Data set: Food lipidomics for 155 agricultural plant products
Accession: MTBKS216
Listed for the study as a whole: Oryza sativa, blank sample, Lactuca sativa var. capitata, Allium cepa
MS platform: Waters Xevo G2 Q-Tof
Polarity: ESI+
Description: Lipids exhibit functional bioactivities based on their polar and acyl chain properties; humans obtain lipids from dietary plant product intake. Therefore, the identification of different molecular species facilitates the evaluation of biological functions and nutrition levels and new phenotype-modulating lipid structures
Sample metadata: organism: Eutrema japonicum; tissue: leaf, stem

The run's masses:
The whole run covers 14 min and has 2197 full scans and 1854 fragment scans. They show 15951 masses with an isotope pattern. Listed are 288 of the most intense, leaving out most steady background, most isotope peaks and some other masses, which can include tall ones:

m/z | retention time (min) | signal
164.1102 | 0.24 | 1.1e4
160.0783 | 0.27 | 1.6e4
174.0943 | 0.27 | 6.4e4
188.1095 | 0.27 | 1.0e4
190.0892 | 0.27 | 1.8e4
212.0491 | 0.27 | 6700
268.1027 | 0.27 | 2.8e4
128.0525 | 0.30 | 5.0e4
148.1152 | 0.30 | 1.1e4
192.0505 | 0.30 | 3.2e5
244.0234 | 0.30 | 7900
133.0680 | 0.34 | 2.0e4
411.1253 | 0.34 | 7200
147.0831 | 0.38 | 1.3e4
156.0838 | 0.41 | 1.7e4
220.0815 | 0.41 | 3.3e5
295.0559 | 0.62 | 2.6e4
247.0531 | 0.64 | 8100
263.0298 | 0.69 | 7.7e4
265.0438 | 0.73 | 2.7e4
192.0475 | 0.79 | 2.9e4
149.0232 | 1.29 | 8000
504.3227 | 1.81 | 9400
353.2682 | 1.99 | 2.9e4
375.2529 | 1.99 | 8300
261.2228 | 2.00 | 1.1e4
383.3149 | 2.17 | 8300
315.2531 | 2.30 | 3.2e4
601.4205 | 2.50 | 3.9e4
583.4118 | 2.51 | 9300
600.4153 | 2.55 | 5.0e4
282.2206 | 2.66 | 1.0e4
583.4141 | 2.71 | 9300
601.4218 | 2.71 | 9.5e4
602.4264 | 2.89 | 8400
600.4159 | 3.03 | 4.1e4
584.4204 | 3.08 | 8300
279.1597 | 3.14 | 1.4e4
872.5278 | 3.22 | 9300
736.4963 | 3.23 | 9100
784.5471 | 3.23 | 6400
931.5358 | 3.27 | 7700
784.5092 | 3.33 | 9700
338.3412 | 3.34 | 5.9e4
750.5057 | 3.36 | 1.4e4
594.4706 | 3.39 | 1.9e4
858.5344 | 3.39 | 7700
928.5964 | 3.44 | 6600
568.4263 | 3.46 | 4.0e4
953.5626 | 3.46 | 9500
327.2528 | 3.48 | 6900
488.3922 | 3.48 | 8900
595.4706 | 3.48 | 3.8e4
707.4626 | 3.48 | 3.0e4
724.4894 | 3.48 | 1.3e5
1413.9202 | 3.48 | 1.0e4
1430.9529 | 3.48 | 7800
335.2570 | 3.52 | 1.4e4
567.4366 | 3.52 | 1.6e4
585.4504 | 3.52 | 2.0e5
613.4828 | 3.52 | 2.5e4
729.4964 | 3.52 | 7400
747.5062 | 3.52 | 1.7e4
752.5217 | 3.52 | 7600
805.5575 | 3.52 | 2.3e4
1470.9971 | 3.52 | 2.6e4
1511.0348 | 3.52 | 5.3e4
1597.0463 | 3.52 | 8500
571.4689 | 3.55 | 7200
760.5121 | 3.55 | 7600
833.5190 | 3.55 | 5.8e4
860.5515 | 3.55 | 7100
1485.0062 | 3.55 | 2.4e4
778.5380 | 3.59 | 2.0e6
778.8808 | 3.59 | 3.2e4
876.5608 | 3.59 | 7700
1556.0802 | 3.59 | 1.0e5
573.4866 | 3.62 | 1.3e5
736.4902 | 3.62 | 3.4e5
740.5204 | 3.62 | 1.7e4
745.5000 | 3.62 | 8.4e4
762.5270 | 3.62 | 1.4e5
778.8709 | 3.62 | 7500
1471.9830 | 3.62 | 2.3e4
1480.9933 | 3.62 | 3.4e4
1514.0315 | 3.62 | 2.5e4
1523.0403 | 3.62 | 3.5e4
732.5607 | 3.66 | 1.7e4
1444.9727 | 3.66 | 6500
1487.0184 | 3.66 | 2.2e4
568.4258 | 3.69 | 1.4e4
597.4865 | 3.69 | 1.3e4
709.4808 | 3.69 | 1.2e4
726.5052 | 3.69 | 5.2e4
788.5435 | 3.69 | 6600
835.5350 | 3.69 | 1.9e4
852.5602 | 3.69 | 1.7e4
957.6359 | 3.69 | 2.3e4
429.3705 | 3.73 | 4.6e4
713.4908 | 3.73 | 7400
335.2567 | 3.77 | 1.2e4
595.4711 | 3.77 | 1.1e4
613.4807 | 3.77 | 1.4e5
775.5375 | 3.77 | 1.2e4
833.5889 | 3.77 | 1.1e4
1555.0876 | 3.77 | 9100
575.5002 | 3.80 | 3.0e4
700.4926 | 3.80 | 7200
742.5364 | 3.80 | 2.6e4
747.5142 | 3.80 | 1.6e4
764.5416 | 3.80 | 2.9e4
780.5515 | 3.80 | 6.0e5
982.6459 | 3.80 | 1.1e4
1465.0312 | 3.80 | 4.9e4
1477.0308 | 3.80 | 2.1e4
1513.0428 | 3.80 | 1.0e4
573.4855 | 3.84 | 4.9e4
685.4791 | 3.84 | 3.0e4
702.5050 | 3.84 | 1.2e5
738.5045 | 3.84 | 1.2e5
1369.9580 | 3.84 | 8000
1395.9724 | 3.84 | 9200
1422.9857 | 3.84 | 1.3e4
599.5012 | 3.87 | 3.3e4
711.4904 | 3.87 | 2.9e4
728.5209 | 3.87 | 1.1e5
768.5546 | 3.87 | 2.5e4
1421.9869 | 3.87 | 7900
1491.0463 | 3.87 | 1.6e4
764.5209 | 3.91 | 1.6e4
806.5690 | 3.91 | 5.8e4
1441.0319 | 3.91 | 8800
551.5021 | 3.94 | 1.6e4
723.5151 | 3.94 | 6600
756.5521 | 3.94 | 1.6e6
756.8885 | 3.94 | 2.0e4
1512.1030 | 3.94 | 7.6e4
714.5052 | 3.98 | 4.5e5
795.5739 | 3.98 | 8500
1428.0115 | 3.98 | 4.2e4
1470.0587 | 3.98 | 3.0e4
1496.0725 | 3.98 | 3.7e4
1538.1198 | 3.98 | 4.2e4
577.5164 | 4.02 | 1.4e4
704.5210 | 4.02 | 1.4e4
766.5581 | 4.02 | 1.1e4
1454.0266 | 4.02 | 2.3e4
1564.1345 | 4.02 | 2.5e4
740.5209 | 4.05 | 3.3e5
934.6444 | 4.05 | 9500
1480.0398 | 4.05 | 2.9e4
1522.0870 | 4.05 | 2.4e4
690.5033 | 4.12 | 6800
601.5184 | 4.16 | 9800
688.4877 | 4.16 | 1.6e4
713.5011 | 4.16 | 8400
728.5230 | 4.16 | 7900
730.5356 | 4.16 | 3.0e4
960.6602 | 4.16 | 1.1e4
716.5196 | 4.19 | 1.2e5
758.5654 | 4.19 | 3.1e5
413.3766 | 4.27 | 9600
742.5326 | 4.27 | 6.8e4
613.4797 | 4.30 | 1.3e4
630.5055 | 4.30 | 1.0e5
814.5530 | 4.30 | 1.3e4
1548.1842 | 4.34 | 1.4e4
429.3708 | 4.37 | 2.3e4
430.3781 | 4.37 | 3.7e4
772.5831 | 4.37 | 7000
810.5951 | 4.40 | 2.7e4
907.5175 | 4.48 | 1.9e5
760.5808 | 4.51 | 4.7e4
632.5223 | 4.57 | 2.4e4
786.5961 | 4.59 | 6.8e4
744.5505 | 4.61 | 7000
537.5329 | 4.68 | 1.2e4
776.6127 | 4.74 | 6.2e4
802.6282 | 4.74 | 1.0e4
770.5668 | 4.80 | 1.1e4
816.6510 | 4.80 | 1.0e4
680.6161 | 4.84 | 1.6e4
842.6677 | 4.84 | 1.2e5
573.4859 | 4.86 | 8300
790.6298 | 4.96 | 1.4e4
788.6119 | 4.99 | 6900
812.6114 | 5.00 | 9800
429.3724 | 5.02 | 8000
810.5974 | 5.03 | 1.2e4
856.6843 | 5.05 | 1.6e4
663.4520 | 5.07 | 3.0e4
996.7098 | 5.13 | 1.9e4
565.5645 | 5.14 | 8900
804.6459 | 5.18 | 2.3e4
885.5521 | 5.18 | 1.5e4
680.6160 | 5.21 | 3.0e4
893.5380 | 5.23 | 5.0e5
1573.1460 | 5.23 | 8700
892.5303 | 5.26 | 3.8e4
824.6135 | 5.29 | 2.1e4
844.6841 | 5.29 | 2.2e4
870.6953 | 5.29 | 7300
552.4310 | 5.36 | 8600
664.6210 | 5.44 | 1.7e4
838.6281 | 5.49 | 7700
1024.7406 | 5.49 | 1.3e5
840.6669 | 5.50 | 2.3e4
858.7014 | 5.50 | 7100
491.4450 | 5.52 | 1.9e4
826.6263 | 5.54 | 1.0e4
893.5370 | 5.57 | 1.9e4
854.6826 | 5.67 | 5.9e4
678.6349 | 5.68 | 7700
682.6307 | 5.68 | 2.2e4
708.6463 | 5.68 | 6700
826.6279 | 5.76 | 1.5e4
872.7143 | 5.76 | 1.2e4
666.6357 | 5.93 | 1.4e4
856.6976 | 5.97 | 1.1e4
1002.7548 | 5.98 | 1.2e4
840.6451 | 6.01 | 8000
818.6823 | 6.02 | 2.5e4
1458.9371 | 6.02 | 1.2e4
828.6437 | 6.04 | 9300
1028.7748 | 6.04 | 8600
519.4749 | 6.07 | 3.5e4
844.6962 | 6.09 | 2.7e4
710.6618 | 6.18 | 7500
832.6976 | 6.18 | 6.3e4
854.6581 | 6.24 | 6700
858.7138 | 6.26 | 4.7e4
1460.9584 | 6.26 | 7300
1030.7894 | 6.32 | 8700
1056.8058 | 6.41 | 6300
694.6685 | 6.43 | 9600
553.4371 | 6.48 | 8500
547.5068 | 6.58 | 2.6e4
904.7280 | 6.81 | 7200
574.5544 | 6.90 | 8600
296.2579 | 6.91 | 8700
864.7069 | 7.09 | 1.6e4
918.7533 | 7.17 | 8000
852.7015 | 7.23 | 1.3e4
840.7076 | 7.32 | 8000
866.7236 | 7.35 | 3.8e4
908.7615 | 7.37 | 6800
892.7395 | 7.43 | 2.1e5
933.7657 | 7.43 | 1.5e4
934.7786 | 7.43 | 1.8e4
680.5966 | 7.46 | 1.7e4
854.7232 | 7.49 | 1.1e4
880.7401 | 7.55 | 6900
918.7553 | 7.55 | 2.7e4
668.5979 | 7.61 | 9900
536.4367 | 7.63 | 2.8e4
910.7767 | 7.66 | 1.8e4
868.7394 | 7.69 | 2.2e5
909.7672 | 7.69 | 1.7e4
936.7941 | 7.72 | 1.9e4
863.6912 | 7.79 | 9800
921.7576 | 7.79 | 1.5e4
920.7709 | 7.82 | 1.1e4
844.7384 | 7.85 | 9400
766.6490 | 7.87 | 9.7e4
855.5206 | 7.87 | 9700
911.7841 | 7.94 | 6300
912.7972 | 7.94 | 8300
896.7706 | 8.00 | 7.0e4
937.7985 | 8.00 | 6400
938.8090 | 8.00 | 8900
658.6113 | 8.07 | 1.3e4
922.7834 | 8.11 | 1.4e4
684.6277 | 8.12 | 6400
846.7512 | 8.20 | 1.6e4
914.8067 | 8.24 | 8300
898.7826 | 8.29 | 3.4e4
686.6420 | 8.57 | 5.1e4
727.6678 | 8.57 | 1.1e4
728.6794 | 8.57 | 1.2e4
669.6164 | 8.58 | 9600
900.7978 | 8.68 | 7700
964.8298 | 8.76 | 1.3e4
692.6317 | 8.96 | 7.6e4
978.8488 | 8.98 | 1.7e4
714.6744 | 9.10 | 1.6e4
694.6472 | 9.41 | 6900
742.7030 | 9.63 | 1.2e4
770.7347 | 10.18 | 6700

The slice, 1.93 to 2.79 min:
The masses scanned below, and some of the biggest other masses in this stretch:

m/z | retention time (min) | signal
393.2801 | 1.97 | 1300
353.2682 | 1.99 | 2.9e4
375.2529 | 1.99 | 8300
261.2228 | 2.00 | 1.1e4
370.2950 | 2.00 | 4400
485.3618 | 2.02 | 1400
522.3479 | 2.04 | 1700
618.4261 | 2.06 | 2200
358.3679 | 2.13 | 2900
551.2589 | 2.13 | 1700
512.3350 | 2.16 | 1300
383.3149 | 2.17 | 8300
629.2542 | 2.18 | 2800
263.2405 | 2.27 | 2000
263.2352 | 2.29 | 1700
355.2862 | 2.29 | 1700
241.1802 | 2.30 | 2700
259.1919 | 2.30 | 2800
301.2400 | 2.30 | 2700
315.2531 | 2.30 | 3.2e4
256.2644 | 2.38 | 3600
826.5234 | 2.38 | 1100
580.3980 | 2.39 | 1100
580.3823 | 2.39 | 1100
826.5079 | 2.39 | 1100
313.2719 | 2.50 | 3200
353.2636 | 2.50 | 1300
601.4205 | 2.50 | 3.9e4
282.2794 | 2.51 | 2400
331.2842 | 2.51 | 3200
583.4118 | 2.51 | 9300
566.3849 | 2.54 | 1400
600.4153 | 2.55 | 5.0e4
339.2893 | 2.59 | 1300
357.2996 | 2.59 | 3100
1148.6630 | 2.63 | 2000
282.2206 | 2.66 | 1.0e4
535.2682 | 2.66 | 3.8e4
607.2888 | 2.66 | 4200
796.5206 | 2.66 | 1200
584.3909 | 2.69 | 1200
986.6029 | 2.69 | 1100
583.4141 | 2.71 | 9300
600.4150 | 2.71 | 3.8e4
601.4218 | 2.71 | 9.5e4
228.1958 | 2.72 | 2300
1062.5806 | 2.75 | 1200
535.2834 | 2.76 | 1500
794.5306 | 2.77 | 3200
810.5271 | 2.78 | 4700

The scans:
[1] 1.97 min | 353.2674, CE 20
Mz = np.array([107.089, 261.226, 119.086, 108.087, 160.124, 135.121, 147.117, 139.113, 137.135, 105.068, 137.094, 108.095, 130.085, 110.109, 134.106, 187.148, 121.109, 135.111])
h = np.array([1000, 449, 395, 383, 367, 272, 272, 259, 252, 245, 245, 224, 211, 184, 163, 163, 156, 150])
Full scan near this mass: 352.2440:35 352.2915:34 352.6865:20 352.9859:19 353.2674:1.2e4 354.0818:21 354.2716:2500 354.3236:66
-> Tentative composition C21H37O4+. Some main peaks are unassigned, so the spectrum may be mixed.

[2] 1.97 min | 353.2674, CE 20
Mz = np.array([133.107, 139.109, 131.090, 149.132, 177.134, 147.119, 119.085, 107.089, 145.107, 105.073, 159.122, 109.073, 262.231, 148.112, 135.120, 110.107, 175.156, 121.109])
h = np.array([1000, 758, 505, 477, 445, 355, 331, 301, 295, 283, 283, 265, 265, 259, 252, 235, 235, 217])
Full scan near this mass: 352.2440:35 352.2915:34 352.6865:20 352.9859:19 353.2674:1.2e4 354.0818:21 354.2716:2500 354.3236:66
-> Tentative composition C21H37O4+. Some main peaks are unassigned, so the spectrum may be mixed.

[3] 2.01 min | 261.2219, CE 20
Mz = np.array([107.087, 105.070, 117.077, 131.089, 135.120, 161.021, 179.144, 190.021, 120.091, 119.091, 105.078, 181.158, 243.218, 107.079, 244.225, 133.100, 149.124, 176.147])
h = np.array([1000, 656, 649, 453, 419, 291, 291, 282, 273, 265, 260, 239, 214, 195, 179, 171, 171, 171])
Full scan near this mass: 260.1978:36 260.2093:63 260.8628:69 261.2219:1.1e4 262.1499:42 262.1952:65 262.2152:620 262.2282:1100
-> The ion is C18H29O+. Possibly formed in the source. Some main peaks are unassigned, so the spectrum may be mixed.

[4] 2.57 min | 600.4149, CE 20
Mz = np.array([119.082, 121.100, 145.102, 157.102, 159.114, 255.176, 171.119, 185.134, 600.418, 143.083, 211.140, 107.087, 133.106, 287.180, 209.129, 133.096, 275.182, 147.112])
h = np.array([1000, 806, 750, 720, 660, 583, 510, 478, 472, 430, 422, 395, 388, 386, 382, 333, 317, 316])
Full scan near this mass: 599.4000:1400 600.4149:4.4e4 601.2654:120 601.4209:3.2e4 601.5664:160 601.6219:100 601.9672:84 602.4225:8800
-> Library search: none. Formula: undetermined. Small ions: 147.112 C6H15N2O2+, 145.102 C11H13+, 133.096 C5H13N2O2+, 107.087 C8H11+.

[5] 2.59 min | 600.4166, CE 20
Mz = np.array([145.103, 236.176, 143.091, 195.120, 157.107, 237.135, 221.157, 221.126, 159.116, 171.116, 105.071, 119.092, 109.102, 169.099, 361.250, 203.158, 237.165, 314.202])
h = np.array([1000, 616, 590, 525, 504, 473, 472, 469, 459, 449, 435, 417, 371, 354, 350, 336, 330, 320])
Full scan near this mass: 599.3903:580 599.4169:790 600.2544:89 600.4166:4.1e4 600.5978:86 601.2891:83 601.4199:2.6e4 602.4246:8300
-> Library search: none. Formula: undetermined. Small ions: 109.102 C8H13+.

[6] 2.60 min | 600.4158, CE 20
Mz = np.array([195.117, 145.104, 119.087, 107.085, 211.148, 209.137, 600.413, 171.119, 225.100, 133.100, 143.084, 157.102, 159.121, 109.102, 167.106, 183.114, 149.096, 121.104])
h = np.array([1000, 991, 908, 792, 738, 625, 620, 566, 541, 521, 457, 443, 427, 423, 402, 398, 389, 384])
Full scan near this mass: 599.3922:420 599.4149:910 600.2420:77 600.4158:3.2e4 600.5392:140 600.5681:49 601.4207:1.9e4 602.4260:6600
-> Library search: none. Formula: undetermined. Small ions: 109.102 C8H13+.

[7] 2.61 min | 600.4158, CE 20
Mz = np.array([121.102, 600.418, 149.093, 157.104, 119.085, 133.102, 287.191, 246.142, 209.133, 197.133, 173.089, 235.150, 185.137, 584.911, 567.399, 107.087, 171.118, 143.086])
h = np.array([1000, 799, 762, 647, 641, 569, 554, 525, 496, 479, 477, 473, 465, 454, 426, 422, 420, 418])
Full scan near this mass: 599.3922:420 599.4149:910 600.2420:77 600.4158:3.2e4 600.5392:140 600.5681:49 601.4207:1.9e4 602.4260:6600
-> Formula only (level 4): C33H51F2N7O, [M+H]+.
Assigned peaks: 157.104 C9H14FO+ | 173.089 C8H11F2N2+ | 600.418 precursor

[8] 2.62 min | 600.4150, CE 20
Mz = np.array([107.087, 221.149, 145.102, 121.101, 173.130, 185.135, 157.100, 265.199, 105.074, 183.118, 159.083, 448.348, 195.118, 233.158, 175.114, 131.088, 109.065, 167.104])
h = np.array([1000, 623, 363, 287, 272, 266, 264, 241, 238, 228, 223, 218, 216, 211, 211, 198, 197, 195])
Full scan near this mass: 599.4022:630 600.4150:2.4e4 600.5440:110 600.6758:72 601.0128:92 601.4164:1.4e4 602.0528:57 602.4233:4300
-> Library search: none. Formula: undetermined. Small ions: 145.102 C11H13+, 107.087 C8H11+.

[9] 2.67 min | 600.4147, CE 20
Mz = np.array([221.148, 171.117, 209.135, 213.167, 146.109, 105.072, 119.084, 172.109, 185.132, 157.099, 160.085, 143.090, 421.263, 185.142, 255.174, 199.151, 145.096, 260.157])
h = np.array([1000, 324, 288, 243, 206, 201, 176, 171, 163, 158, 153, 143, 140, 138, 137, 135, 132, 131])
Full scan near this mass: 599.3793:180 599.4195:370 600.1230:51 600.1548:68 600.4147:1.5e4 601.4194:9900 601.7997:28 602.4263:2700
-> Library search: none. Formula: undetermined. Small ions: 145.096 C6H13N2O2+.

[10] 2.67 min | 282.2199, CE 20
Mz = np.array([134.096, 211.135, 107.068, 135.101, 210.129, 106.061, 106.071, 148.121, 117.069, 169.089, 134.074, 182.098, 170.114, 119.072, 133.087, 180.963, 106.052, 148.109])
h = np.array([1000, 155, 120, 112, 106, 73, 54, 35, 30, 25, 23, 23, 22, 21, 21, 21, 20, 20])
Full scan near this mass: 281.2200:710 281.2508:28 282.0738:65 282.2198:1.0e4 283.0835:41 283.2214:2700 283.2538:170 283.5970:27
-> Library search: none. Formula candidates: C20H28N+, score 0.78. If right, neutral C20H27N, [M+H]+. Assuming C20H28N+: assigned ions: 210.129 C15H16N+, 134.096 C9H12N+.

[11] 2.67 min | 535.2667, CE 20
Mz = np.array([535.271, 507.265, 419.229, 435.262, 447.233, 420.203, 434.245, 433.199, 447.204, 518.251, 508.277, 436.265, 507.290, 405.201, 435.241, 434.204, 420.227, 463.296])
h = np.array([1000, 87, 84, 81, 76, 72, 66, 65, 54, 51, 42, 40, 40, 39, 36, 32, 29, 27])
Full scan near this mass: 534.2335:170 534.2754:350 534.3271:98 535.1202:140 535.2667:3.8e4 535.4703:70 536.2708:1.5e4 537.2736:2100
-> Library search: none. Formula candidates: C27H39N2O9+, score 0.16.

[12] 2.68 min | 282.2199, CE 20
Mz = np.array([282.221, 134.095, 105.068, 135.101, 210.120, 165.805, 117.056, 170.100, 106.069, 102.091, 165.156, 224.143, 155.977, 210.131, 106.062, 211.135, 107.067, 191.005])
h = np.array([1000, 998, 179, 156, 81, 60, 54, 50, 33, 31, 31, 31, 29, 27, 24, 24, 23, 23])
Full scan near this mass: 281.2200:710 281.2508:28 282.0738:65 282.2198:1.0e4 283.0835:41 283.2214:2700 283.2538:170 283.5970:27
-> [M+H]+ of C20H27N; probably DBDPA, CC(C)(C)c1ccc(Nc2ccc(C(C)(C)C)cc2)cc1 or a near isomer. Likely class: Benzene and substituted derivatives. This scan alone may not settle the call.
Possible structures for C20H27N [M+H]+ (probability): DBDPA, CC(C)(C)c1ccc(Nc2ccc(C(C)(C)C)cc2)cc1, p=42% | N-phenyl-4-(2,4,4-trimethylpentan-2-yl)aniline, CC(C)(C)CC(C)(C)c1ccc(Nc2ccccc2)cc1, p=20% | none of these, p=38%
Assigned peaks: 105.068 C8H9+ | 134.095 C9H12N+ | 282.221 precursor

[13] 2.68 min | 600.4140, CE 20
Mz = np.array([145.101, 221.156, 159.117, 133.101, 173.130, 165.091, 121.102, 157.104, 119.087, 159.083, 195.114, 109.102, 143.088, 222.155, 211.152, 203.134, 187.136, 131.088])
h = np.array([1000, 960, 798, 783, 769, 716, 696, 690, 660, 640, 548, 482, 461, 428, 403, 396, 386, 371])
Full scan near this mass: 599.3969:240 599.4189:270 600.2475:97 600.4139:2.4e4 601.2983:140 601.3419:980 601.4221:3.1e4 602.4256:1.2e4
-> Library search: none. Formula: undetermined. Small ions: 159.117 C12H15+, 109.102 C8H13+.

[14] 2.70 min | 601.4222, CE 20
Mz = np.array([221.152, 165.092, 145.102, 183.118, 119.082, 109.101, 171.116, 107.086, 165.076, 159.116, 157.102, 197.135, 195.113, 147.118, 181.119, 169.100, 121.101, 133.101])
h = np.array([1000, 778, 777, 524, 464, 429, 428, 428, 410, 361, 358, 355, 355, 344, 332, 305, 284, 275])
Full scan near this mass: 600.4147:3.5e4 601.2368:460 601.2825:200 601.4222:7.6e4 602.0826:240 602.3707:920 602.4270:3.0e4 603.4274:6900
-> The ion is C40H57O4+. Likely class: Prenol lipids.
Assigned peaks: 107.086 C8H11+ | 109.101 C8H13+ | 133.101 C10H13+ | 145.102 C11H13+ | 147.118 C11H15+ | 157.102 C12H13+ | 159.116 C12H15+ | 165.092 C10H13O2+ | 169.100 C13H13+ | 171.116 C13H15+ | 183.118 C14H15+ | 221.152 C14H21O2+

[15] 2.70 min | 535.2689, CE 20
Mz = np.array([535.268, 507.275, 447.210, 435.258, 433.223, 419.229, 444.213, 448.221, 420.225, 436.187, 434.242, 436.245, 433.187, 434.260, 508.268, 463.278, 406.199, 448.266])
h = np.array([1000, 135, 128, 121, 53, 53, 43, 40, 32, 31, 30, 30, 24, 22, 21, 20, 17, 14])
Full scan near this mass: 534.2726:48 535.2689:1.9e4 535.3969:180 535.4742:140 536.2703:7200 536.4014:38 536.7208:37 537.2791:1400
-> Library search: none. Formula: undetermined. Neutral losses: CO to 507.275.

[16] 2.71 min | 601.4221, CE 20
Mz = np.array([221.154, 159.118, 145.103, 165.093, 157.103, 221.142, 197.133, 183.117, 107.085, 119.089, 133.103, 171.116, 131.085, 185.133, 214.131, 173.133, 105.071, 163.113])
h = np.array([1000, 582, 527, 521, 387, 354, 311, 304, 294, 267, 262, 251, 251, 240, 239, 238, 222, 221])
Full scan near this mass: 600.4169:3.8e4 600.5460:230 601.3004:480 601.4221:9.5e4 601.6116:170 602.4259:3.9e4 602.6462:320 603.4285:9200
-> Tentative composition C40H57O4+. Likely class: Prenol lipids.
Possible structures for C40H56O4 [M+H]+ (probability): Nostoxanthin, CC(C=CC=C(C)C=CC1=C(C)CC(O)C(O)C1(C)C)=CC=CC=C(C)C=CC=C(C)C=CC1=C(C)CC(O)C(O)C1(C)C, p=8% | 9'-cis-neoxanthin, CC(C=C=C1C(C)(C)CC(O)CC1(C)O)=CC=CC(C)=CC=CC=C(C)C=CC=C(C)C=CC12OC1(C)CC(O)CC2(C)C, p=4% | none of these, p=88%
Assigned peaks: 105.071 C8H9+ | 107.085 C8H11+ | 131.085 C10H11+ | 133.103 C10H13+ | 145.103 C11H13+ | 159.118 C12H15+ | 163.113 C11H15O+ | 171.116 C13H15+ | 173.133 C13H17+ | 183.117 C14H15+ | 185.133 C14H17+ | 197.133 C15H17+ | 221.154 C14H21O2+

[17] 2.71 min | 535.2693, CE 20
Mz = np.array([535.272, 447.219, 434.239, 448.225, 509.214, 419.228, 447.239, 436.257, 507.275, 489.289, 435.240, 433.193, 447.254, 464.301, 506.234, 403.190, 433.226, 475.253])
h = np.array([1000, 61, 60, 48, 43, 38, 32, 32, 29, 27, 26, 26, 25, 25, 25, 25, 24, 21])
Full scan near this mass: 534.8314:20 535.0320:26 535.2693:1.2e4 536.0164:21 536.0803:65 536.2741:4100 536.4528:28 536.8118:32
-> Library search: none. Formula: undetermined. Neutral losses: CO to 507.275, C2H4O2 to 475.253.

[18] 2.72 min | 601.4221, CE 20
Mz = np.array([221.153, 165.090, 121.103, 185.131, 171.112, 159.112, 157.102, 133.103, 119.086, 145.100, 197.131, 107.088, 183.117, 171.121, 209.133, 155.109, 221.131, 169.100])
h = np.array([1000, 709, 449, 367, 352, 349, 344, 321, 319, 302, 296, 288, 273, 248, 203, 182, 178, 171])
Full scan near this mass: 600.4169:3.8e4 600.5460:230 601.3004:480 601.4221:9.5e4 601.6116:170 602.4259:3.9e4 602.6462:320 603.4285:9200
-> The ion is C40H57O4+. Likely class: Prenol lipids.
Assigned peaks: 119.086 C9H11+ | 145.100 C11H13+ | 157.102 C12H13+ | 165.090 C10H13O2+ | 169.100 C13H13+ | 183.117 C14H15+ | 185.131 C14H17+ | 197.131 C15H17+ | 209.133 C16H17+ | 221.131 C17H17+ | 221.153 C14H21O2+

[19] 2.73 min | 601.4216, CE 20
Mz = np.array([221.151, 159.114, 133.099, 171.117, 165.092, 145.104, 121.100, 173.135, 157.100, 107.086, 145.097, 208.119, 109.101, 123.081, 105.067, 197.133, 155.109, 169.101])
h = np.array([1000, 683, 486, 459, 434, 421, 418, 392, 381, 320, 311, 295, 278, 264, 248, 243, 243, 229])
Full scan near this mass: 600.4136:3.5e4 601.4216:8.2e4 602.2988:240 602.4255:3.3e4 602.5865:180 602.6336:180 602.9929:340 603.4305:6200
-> The ion is C40H57O4+. This scan alone may not settle the call. Some main peaks are unassigned, so the spectrum may be mixed.

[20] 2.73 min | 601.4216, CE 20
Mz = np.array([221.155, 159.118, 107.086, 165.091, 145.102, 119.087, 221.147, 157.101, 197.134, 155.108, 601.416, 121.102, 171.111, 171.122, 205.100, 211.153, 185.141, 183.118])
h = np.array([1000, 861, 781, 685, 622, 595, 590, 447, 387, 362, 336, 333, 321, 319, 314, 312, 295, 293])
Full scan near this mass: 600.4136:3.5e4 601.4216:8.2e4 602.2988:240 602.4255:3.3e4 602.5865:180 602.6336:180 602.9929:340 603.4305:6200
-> Tentative composition C40H57O4+. Likely class: Prenol lipids.
Possible structures for C40H56O4 [M+H]+ (probability): 9'-cis-neoxanthin, CC(C=C=C1C(C)(C)CC(O)CC1(C)O)=CC=CC(C)=CC=CC=C(C)C=CC=C(C)C=CC12OC1(C)CC(O)CC2(C)C, p=10% | none of these, p=90%
Assigned peaks: 107.086 C8H11+ | 119.087 C9H11+ | 145.102 C11H13+ | 155.108 C9H15O2+ | 157.101 C12H13+ | 159.118 C12H15+ | 165.091 C10H13O2+ | 183.118 C14H15+ | 197.134 C15H17+ | 205.100 C16H13+ | 221.155 C14H21O2+

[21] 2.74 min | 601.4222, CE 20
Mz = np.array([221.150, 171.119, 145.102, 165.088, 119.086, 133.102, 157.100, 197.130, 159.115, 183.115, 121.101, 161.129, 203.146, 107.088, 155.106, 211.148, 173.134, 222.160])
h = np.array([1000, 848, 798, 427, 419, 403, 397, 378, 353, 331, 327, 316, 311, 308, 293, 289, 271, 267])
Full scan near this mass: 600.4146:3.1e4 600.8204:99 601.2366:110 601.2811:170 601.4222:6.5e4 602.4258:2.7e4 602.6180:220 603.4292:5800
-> The ion is C40H57O4+. Likely class: Prenol lipids.
Assigned peaks: 119.086 C9H11+ | 133.102 C10H13+ | 145.102 C11H13+ | 155.106 C9H15O2+ | 157.100 C12H13+ | 171.119 C13H15+ | 173.134 C13H17+ | 183.115 C14H15+ | 197.130 C15H17+ | 211.148 C16H19+

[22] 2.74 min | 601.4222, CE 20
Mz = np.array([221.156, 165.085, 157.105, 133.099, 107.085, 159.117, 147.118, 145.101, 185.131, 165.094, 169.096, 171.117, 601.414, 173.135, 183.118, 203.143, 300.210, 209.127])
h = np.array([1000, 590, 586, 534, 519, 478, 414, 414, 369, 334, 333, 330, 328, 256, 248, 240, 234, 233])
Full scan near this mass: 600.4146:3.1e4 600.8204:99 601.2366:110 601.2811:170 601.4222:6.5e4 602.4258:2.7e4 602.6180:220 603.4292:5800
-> Tentative composition C40H57O4+. Some main peaks are unassigned, so the spectrum may be mixed.

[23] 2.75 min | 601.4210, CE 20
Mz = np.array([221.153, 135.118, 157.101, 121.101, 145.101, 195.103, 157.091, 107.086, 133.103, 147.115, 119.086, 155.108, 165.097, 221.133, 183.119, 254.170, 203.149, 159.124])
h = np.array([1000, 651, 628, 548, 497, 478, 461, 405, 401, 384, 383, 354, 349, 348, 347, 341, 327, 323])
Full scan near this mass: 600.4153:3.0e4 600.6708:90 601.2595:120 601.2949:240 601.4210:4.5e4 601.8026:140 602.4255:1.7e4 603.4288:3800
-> Tentative composition C40H57O4+.
Possible structures for C40H56O4 [M+H]+ (probability): Nostoxanthin, CC(C=CC=C(C)C=CC1=C(C)CC(O)C(O)C1(C)C)=CC=CC=C(C)C=CC=C(C)C=CC1=C(C)CC(O)C(O)C1(C)C, p=14% | none of these, p=86%
Assigned peaks: 107.086 C8H11+ | 119.086 C9H11+ | 135.118 C10H15+ | 145.101 C11H13+ | 147.115 C11H15+ | 155.108 C9H15O2+ | 157.101 C12H13+ | 183.119 C14H15+ | 195.103 C11H15O3+ | 221.133 C17H17+ | 221.153 C14H21O2+

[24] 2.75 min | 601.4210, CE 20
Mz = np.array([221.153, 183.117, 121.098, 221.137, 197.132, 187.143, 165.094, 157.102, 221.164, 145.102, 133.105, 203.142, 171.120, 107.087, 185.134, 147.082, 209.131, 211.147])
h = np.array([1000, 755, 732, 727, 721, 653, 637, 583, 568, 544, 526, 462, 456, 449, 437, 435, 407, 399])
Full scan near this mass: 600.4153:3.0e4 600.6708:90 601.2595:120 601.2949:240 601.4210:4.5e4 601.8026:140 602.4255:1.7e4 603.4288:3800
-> Tentative composition C40H57O4+. Some main peaks are unassigned, so the spectrum may be mixed.

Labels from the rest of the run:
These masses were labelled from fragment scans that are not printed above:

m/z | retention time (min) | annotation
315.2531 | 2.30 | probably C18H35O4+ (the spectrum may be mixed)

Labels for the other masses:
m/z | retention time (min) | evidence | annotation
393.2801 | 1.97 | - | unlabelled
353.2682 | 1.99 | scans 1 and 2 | tentatively C21H37O4+ (the spectrum may be mixed), which with 375.2529 and 370.2950 fits [M+H]+ of C21H36O4
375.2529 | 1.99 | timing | probably [M+Na]+ of the molecule that gives 353.2682 (tentatively C21H36O4)
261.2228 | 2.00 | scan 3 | probably C18H29O+ (the spectrum may be mixed)
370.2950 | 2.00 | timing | probably [M+NH4]+ of the molecule that gives 353.2682 (tentatively C21H36O4)
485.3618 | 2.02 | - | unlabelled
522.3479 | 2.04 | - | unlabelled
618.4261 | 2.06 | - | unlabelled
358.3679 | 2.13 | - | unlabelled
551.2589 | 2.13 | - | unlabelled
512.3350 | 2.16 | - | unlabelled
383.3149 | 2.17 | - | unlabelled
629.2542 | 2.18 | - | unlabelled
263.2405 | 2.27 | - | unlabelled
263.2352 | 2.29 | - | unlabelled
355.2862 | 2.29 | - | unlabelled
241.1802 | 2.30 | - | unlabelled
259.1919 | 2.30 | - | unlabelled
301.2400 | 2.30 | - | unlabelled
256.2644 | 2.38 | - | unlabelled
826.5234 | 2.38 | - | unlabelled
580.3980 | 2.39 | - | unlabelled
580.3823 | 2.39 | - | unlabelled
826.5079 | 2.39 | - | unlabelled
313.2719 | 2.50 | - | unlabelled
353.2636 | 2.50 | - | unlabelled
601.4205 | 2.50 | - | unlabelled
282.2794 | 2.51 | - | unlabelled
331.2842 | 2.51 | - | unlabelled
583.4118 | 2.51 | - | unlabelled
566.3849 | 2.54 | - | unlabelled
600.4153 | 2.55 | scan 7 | probably C33H51F2N7O [M+H]+
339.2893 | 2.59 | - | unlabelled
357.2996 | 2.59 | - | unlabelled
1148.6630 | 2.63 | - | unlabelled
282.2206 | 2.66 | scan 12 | likely DBDPA or an isomer, C20H27N [M+H]+, usually a lab contaminant
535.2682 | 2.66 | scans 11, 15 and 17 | unlabelled
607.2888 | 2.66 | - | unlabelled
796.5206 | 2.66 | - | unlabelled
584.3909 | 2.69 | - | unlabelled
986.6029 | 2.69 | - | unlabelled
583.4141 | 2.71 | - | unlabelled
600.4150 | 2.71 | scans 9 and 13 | unlabelled
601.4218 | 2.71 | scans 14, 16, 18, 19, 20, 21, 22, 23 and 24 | C40H57O4+
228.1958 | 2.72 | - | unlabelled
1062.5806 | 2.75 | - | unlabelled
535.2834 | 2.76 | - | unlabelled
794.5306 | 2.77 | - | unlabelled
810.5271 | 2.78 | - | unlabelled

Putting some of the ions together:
- At 1.99 min, 3 masses probably come from one molecule, C21H36O4: 353.2682 [M+H]+, 375.2529 [M+Na]+ and 370.2950 [M+NH4]+.